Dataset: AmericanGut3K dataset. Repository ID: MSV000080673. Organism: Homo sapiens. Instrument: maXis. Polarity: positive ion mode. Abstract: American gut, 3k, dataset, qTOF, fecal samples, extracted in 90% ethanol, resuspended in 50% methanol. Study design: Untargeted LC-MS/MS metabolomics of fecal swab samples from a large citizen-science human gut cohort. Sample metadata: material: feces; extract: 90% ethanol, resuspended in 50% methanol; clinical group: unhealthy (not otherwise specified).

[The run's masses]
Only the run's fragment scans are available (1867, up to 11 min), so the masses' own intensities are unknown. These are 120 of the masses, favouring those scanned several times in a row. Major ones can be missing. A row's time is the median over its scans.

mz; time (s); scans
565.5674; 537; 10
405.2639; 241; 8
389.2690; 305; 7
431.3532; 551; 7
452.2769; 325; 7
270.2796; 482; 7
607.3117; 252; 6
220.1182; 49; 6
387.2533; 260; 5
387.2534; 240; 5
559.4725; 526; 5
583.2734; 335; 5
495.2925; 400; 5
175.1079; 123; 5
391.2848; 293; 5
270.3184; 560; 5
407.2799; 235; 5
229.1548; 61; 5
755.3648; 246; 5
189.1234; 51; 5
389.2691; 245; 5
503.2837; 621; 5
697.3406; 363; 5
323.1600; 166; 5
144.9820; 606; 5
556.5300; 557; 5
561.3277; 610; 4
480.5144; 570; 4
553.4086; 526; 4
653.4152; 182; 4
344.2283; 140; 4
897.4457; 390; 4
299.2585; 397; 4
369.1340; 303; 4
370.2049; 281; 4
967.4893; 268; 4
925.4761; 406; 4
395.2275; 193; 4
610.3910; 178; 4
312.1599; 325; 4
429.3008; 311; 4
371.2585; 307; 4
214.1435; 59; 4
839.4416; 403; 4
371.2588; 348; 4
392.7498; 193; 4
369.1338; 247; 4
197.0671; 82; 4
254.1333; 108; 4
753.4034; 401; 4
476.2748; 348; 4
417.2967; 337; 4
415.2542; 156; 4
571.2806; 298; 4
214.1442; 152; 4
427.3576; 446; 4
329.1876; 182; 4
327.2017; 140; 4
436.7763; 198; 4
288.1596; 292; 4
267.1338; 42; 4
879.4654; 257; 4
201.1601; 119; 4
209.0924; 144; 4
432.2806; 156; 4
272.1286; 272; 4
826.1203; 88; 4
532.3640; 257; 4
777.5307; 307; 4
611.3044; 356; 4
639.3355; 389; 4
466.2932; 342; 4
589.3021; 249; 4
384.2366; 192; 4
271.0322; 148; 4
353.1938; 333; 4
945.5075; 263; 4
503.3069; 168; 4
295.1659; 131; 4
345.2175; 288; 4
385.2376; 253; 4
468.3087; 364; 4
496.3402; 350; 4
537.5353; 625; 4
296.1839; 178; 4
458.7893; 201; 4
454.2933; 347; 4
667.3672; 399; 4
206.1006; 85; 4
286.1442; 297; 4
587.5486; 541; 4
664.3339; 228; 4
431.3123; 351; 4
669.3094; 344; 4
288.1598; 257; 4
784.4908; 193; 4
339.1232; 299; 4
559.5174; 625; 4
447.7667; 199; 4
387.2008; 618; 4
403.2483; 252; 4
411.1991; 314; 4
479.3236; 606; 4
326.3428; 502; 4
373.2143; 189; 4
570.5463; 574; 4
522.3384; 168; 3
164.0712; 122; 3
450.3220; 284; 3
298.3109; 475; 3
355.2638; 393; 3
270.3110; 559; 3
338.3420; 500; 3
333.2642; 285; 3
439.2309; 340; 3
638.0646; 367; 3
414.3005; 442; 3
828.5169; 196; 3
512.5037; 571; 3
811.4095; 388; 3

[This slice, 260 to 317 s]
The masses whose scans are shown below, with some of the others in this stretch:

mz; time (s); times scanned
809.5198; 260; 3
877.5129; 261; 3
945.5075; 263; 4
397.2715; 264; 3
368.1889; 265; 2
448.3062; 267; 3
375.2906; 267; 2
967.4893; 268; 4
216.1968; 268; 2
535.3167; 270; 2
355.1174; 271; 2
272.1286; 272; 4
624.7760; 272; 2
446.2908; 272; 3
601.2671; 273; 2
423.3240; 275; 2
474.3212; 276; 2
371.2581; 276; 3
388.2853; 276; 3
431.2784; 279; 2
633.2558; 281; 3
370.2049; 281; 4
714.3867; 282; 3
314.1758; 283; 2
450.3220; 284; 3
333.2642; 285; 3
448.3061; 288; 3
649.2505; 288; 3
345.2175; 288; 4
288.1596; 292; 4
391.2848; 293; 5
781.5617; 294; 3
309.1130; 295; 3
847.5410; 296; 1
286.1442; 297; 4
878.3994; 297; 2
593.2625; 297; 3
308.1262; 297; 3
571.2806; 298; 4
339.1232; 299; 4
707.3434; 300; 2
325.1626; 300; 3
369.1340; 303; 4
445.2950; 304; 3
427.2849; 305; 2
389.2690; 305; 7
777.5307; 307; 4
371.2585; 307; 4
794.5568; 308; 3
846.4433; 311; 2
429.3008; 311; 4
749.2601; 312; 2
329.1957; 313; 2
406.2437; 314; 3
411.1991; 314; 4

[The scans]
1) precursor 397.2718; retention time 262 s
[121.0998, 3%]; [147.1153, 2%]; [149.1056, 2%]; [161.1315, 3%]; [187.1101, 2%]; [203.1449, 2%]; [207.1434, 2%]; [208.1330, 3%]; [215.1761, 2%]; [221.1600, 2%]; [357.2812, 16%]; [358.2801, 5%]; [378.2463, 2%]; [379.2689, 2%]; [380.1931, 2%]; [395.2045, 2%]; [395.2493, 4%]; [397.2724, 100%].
Tentative composition C24H38NaO3+.

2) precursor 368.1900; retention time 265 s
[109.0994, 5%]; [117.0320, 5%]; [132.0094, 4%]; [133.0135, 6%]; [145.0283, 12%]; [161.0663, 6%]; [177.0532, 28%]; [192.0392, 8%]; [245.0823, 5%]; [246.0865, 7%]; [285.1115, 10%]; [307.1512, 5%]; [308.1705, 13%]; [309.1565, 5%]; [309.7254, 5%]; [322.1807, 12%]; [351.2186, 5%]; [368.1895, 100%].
Tentative composition C19H30NO4S+. This scan alone may not settle the call.

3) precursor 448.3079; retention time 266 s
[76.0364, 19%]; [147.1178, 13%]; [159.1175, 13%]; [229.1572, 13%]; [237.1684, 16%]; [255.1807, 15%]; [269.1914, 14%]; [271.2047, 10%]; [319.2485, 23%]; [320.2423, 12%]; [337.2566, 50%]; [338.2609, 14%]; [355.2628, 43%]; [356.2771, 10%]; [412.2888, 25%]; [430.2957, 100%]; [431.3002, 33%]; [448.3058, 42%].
The ion is C26H42NO5+. This scan alone may not settle the call.

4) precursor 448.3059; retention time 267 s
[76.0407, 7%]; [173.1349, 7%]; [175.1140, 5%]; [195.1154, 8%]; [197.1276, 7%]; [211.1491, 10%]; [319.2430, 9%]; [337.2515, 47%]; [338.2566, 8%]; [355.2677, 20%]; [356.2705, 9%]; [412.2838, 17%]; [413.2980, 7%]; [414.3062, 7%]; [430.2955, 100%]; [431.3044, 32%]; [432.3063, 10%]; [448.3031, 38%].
Ion C26H42NO5+, likely [M+H]+ of C26H41NO5; structure open. (p = 0.89).
Peak formulas, by exact mass: 319.2430 = C24H31+ | 337.2515 = C24H33O+ | 412.2838 = C26H38NO3+ | 430.2955 = C26H40NO4+ | 448.3031 = C26H42NO5+ (precursor)

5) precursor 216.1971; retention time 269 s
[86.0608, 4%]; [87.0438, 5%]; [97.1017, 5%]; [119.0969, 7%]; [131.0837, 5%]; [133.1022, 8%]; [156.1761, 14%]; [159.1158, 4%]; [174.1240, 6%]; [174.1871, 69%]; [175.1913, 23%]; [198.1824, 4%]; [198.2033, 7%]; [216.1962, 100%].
Neutral losses: C2H2O to 174.1871, C2H4O2 to 156.1761. Small ions: 97.1017 C7H13+, 87.0438 C4H7O2+. No formula scored well. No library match.

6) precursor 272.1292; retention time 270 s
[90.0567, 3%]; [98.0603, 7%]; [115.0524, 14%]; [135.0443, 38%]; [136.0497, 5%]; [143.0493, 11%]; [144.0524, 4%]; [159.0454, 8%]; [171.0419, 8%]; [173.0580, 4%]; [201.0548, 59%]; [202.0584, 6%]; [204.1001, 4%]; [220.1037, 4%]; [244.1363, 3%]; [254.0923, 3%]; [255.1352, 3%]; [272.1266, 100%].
Tentatively Piperyline, O=C(C=CC=Cc1ccc2c(c1)OCO2)N1CCCC1 or a related isomer (C16H17NO3, [M+H]+). This scan alone may not settle the call. (p = 0.53).
Peak formulas, by exact mass: 98.0603 = C5H8NO+ | 135.0443 = C8H7O2+ | 143.0493 = C10H7O+ | 201.0548 = C12H9O3+ | 272.1266 = C16H18NO3+ (precursor)
Chance of each structure for C16H17NO3 [M+H]+: Piperyline, O=C(C=CC=Cc1ccc2c(c1)OCO2)N1CCCC1, p=0.31 | other, p=0.69

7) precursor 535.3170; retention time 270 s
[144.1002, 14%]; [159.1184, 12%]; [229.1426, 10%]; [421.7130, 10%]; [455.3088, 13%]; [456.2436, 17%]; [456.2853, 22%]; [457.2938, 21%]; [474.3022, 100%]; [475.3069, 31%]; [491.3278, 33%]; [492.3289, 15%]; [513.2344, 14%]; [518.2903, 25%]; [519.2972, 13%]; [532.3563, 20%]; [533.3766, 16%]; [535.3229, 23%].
Tentative composition C32H43N2O5+.

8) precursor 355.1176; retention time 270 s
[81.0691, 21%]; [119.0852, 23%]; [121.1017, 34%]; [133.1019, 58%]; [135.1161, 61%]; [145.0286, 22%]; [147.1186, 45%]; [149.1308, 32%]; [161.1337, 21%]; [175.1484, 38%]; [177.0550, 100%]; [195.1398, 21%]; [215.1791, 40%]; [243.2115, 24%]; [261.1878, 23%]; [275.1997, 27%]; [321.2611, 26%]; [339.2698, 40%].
Tentative composition C20H19O6+. This scan alone may not settle the call.

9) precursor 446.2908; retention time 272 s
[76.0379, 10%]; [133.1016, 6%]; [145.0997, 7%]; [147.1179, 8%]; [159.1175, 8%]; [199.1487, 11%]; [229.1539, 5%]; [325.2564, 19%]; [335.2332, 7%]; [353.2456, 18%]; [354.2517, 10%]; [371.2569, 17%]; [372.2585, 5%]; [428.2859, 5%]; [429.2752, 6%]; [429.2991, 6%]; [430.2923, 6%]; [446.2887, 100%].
Tentative composition C26H40NO5+.

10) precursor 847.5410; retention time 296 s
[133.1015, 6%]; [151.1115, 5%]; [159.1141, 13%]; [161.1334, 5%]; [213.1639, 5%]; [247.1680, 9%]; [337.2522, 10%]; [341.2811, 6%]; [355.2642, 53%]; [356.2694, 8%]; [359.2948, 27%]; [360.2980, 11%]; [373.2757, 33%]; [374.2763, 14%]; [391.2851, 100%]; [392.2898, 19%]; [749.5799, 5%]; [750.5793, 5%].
Small ions: 151.1115 C10H15O+, 133.1015 C10H13+. No formula scored well. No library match.

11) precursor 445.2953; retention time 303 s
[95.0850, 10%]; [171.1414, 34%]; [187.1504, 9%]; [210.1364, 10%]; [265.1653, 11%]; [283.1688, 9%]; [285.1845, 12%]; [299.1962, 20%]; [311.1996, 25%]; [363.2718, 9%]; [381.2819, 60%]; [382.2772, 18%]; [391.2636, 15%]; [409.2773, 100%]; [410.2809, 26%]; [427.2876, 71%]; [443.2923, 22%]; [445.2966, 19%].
Tentative composition C27H41O5+.

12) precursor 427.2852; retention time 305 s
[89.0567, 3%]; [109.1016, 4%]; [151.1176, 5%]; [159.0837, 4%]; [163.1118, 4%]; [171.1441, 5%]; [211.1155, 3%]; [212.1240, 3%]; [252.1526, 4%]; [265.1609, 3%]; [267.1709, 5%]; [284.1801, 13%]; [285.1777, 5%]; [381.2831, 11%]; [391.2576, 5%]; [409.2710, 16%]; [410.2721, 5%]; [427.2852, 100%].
Tentative composition C27H39O4+. This scan alone may not settle the call.

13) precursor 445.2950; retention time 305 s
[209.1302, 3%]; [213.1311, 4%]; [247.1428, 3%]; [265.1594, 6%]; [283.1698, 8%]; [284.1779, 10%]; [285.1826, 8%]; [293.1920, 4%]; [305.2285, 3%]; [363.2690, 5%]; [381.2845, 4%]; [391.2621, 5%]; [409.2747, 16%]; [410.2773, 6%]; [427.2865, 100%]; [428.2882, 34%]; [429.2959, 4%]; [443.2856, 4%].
Tentative composition C27H41O5+. This scan alone may not settle the call.

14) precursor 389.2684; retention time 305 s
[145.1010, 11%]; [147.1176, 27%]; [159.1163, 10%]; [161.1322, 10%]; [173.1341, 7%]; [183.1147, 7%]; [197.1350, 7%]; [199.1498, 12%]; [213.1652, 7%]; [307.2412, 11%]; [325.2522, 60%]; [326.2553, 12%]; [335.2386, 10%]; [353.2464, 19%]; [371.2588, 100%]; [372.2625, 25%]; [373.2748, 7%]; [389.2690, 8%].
Tentatively 3,12-Diketocholanic acid, CC(CCC(=O)O)C1CCC2C3CCC4CC(=O)CCC4(C)C3CC(=O)C12C or a related isomer (C24H36O4, [M+H]+). (p = 0.51). Likely class: Steroids and steroid derivatives.
Peak formulas, by exact mass: 145.1010 = C11H13+ | 147.1176 = C11H15+ | 159.1163 = C12H15+ | 161.1322 = C12H17+ | 307.2412 = C23H31+ | 325.2522 = C23H33O+ | 353.2464 = C24H33O2+ | 371.2588 = C24H35O3+ | 389.2690 = C24H37O4+ (precursor)
Chance of each structure for C24H36O4 [M+H]+: 3,12-Diketocholanic acid, CC(CCC(=O)O)C1CCC2C3CCC4CC(=O)CCC4(C)C3CC(=O)C12C, p=0.32 | 7,12-Dioxo-5beta-cholan-24-oic acid, CC(CCC(=O)O)C1CCC2C3C(=O)CC4CCCCC4(C)C3CC(=O)C12C, p=0.05 | other, p=0.63

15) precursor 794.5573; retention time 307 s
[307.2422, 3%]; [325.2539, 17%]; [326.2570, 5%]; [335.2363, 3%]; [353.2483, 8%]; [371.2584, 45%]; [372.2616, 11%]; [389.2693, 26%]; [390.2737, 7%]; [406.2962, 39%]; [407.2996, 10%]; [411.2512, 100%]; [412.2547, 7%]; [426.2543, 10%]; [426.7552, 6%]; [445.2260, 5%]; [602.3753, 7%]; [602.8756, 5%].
Comes out with scan 14, and the two masses fit one molecule, C24H36O4, as [M+H]+ there and [2M+NH4]+ here. So this ion is probably C48H76NO8+.

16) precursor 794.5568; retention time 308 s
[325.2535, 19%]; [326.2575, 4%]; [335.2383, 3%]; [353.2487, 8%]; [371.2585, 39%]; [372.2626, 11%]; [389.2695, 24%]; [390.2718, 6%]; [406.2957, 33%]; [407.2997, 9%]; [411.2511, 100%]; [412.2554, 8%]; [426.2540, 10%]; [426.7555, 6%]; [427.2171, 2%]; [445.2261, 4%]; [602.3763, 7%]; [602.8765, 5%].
Appears at about the same time as scan 14, and together they fit one molecule, C24H36O4, as [M+H]+ there and [2M+NH4]+ here. So this ion is probably C48H76NO8+.
Peak formulas, by exact mass: 325.2535 = C23H33O+ | 371.2585 = C24H35O3+ | 389.2695 = C24H37O4+ | 406.2957 = C24H40NO4+ | 426.2540 = C30H34O2+•

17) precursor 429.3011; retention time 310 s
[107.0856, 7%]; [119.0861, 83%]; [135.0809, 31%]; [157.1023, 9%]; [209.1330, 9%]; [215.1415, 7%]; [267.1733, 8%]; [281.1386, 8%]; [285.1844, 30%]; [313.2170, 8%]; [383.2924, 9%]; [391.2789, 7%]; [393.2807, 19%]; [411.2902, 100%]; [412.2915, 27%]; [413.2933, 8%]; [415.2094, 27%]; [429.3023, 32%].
Ion C27H41O4+, likely [M+H]+ of C27H40O4; structure open. (p = 0.81).
Peak formulas, by exact mass: 107.0856 = C8H11+ | 119.0861 = C9H11+ | 135.0809 = C9H11O+ | 209.1330 = C16H17+ | 267.1733 = C19H23O+ | 285.1844 = C19H25O2+ | 313.2170 = C21H29O2+ | 411.2902 = C27H39O3+ | 429.3023 = C27H41O4+ (precursor)

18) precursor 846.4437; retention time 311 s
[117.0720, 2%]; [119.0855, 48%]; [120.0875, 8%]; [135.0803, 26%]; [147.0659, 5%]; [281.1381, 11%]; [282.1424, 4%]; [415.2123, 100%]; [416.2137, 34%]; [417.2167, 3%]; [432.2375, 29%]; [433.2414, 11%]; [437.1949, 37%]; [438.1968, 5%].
Tentative composition C48H64NO12+. Another ion of the same compound would help confirm this. (p = 0.75).
Peak formulas, by exact mass: 119.0855 = C9H11+ | 135.0803 = C9H11O+ | 147.0659 = C6H11O4+ | 281.1381 = C15H21O5+ | 415.2123 = C24H31O6+ | 432.2375 = C24H34NO6+ | 437.1949 = C26H29O6+

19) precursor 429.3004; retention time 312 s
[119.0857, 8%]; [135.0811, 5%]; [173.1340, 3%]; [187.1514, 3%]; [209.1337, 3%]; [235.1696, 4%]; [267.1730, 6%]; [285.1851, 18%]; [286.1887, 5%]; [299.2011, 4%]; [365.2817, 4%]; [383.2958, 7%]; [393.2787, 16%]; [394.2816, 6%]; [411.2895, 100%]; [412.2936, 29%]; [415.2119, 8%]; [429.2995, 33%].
Ion C27H41O4+, likely [M+H]+ of C27H40O4; structure open. (p = 0.82).
Peak formulas, by exact mass: 119.0857 = C9H11+ | 135.0811 = C9H11O+ | 285.1851 = C19H25O2+ | 393.2787 = C27H37O2+ | 411.2895 = C27H39O3+ | 429.2995 = C27H41O4+ (precursor)

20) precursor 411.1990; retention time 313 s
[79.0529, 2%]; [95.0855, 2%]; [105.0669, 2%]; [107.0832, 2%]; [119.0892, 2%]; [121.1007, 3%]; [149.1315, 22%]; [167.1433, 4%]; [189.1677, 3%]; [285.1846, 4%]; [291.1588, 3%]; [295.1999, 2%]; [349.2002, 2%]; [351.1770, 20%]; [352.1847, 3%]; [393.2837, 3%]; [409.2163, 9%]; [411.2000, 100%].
Tentative composition C19H32NaO8+. This scan alone may not settle the call. (p = 0.82).
Peak formulas, by exact mass: 95.0855 = C7H11+ | 121.1007 = C9H13+ | 149.1315 = C11H17+ | 167.1433 = C11H19O+ | 291.1588 = C17H23O4+ | 351.1770 = C17H28NaO6+ | 411.2000 = C19H32NaO8+ (precursor)

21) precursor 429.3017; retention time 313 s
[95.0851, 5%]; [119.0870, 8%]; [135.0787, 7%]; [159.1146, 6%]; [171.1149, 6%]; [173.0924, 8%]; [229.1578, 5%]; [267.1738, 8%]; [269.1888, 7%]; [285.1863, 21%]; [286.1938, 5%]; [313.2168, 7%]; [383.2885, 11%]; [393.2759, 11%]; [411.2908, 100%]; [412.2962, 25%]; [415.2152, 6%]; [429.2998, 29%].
Tentative composition C27H41O4+. This scan alone may not settle the call.

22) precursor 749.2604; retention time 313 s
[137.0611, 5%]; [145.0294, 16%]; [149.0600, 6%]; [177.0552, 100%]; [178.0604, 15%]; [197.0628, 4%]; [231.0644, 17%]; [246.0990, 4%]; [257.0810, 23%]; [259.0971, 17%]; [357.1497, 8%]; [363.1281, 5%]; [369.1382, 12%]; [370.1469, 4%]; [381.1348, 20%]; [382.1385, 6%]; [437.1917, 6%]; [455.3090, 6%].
Tentative composition C43H41O12+. (p = 0.53).
Peak formulas, by exact mass: 149.0600 = C9H9O2+ | 177.0552 = C10H9O3+ | 231.0644 = C13H11O4+ | 257.0810 = C15H13O4+ | 259.0971 = C15H15O4+ | 363.1281 = C15H23O10+ | 369.1382 = C14H25O11+

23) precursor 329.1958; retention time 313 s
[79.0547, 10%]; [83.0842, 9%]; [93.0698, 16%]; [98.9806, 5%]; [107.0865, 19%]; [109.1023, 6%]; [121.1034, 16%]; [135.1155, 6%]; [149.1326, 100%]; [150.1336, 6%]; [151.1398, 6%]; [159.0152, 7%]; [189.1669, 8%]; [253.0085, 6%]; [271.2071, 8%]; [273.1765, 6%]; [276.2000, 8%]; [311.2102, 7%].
Tentative composition C17H29O6+. (p = 0.79).
Peak formulas, by exact mass: 79.0547 = C6H7+ | 93.0698 = C7H9+ | 107.0865 = C8H11+ | 149.1326 = C11H17+

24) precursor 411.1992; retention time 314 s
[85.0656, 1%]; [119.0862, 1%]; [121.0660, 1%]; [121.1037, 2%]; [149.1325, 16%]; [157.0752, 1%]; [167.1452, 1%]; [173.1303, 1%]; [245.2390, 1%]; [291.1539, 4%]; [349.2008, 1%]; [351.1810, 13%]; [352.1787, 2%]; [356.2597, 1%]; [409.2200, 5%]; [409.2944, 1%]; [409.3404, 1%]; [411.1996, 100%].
The ion is C19H32NaO8+. This scan alone may not settle the call. (p = 0.92).
Peak formulas, by exact mass: 85.0656 = C5H9O+ | 119.0862 = C9H11+ | 149.1325 = C11H17+ | 351.1810 = C19H27O6+ | 411.1996 = C19H32NaO8+ (precursor)

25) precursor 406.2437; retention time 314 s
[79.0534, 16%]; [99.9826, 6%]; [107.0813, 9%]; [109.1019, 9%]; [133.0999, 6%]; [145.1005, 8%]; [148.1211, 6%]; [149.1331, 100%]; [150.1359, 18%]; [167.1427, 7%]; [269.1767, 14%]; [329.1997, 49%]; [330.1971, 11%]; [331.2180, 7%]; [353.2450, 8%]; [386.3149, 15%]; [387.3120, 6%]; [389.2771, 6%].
Tentative composition C19H36NO8+. This scan alone may not settle the call. (p = 0.89).
Peak formulas, by exact mass: 79.0534 = C6H7+ | 109.1019 = C8H13+ | 145.1005 = C11H13+ | 149.1331 = C11H17+ | 167.1427 = C11H19O+ | 269.1767 = C18H23NO+•

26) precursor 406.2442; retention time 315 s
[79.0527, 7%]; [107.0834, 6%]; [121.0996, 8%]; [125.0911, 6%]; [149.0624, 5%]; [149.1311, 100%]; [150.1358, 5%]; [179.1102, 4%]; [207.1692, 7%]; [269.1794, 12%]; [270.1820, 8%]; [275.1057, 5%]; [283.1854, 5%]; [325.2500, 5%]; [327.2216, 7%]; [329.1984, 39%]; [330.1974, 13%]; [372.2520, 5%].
Tentative composition C19H36NO8+. This scan alone may not settle the call.

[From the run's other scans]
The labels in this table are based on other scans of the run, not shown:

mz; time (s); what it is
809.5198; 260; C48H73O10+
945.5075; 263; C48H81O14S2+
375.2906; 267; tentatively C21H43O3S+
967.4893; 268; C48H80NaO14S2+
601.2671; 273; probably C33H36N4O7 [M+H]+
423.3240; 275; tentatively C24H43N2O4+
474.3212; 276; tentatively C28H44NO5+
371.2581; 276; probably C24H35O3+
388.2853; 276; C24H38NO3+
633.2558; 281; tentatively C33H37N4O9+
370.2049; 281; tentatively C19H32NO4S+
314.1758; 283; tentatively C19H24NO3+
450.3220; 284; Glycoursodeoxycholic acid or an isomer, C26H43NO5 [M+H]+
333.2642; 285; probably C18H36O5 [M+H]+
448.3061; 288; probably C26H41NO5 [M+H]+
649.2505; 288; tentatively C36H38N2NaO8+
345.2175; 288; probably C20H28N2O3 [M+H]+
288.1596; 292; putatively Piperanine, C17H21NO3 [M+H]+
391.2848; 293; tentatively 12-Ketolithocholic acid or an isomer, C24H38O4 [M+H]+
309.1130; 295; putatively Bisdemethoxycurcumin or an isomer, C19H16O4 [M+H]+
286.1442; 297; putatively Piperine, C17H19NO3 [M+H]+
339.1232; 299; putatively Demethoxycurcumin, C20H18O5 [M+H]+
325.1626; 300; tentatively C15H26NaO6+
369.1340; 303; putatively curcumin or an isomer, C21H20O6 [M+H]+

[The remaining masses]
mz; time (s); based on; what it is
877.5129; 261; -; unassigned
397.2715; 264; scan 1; tentatively C24H38NaO3+
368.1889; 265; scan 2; tentatively C19H30NO4S+
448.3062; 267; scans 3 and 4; probably C26H41NO5 [M+H]+
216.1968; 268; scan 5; unassigned
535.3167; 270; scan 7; tentatively C32H43N2O5+
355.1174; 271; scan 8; tentatively C20H19O6+
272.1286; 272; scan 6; tentatively Piperyline or an isomer, C16H17NO3 [M+H]+
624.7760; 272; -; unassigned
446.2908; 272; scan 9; tentatively C26H40NO5+
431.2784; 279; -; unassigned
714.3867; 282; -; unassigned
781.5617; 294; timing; probably [2M+H]+ of the molecule that gives 391.2848 (tentatively 12-Ketolithocholic acid or an isomer)
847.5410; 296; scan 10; unassigned
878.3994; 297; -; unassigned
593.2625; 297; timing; probably [2M+Na]+ of the molecule that gives 286.1442 (putatively Piperine)
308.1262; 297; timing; probably [M+Na]+ of the molecule that gives 286.1442 (putatively Piperine)
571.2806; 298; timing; probably [2M+H]+ of the molecule that gives 286.1442 (putatively Piperine)
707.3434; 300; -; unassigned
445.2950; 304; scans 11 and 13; tentatively C27H41O5+
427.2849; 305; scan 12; tentatively C27H39O4+
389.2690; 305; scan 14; tentatively 3,12-Diketocholanic acid or an isomer, C24H36O4 [M+H]+
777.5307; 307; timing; probably [2M+H]+ of the molecule that gives 389.2690 (tentatively 3,12-Diketocholanic acid or an isomer)
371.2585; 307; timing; probably [M+H-H2O]+ of the molecule that gives 389.2690 (tentatively 3,12-Diketocholanic acid or an isomer)
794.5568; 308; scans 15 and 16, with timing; probably [2M+NH4]+ of the molecule that gives 389.2690 (tentatively 3,12-Diketocholanic acid or an isomer)
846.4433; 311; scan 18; tentatively C48H64NO12+
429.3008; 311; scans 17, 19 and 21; probably C27H40O4 [M+H]+
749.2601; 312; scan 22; tentatively C43H41O12+
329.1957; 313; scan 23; tentatively C17H29O6+
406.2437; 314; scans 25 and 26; tentatively C19H36NO8+
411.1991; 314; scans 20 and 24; tentatively C19H32NaO8+

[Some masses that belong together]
- At 293 s, 2 masses probably come from one molecule, tentatively 12-Ketolithocholic acid or an isomer (C24H38O4): 391.2848 [M+H]+ and 781.5617 [2M+H]+.
- At 297 s, 4 masses probably come from one molecule, putatively Piperine (C17H19NO3): 286.1442 [M+H]+, 308.1262 [M+Na]+, 571.2806 [2M+H]+ and 593.2625 [2M+Na]+.
- At 305 s, 4 masses probably come from one molecule, tentatively 3,12-Diketocholanic acid or an isomer (C24H36O4): 389.2690 [M+H]+, 371.2585 [M+H-H2O]+, 777.5307 [2M+H]+ and 794.5568 [2M+NH4]+.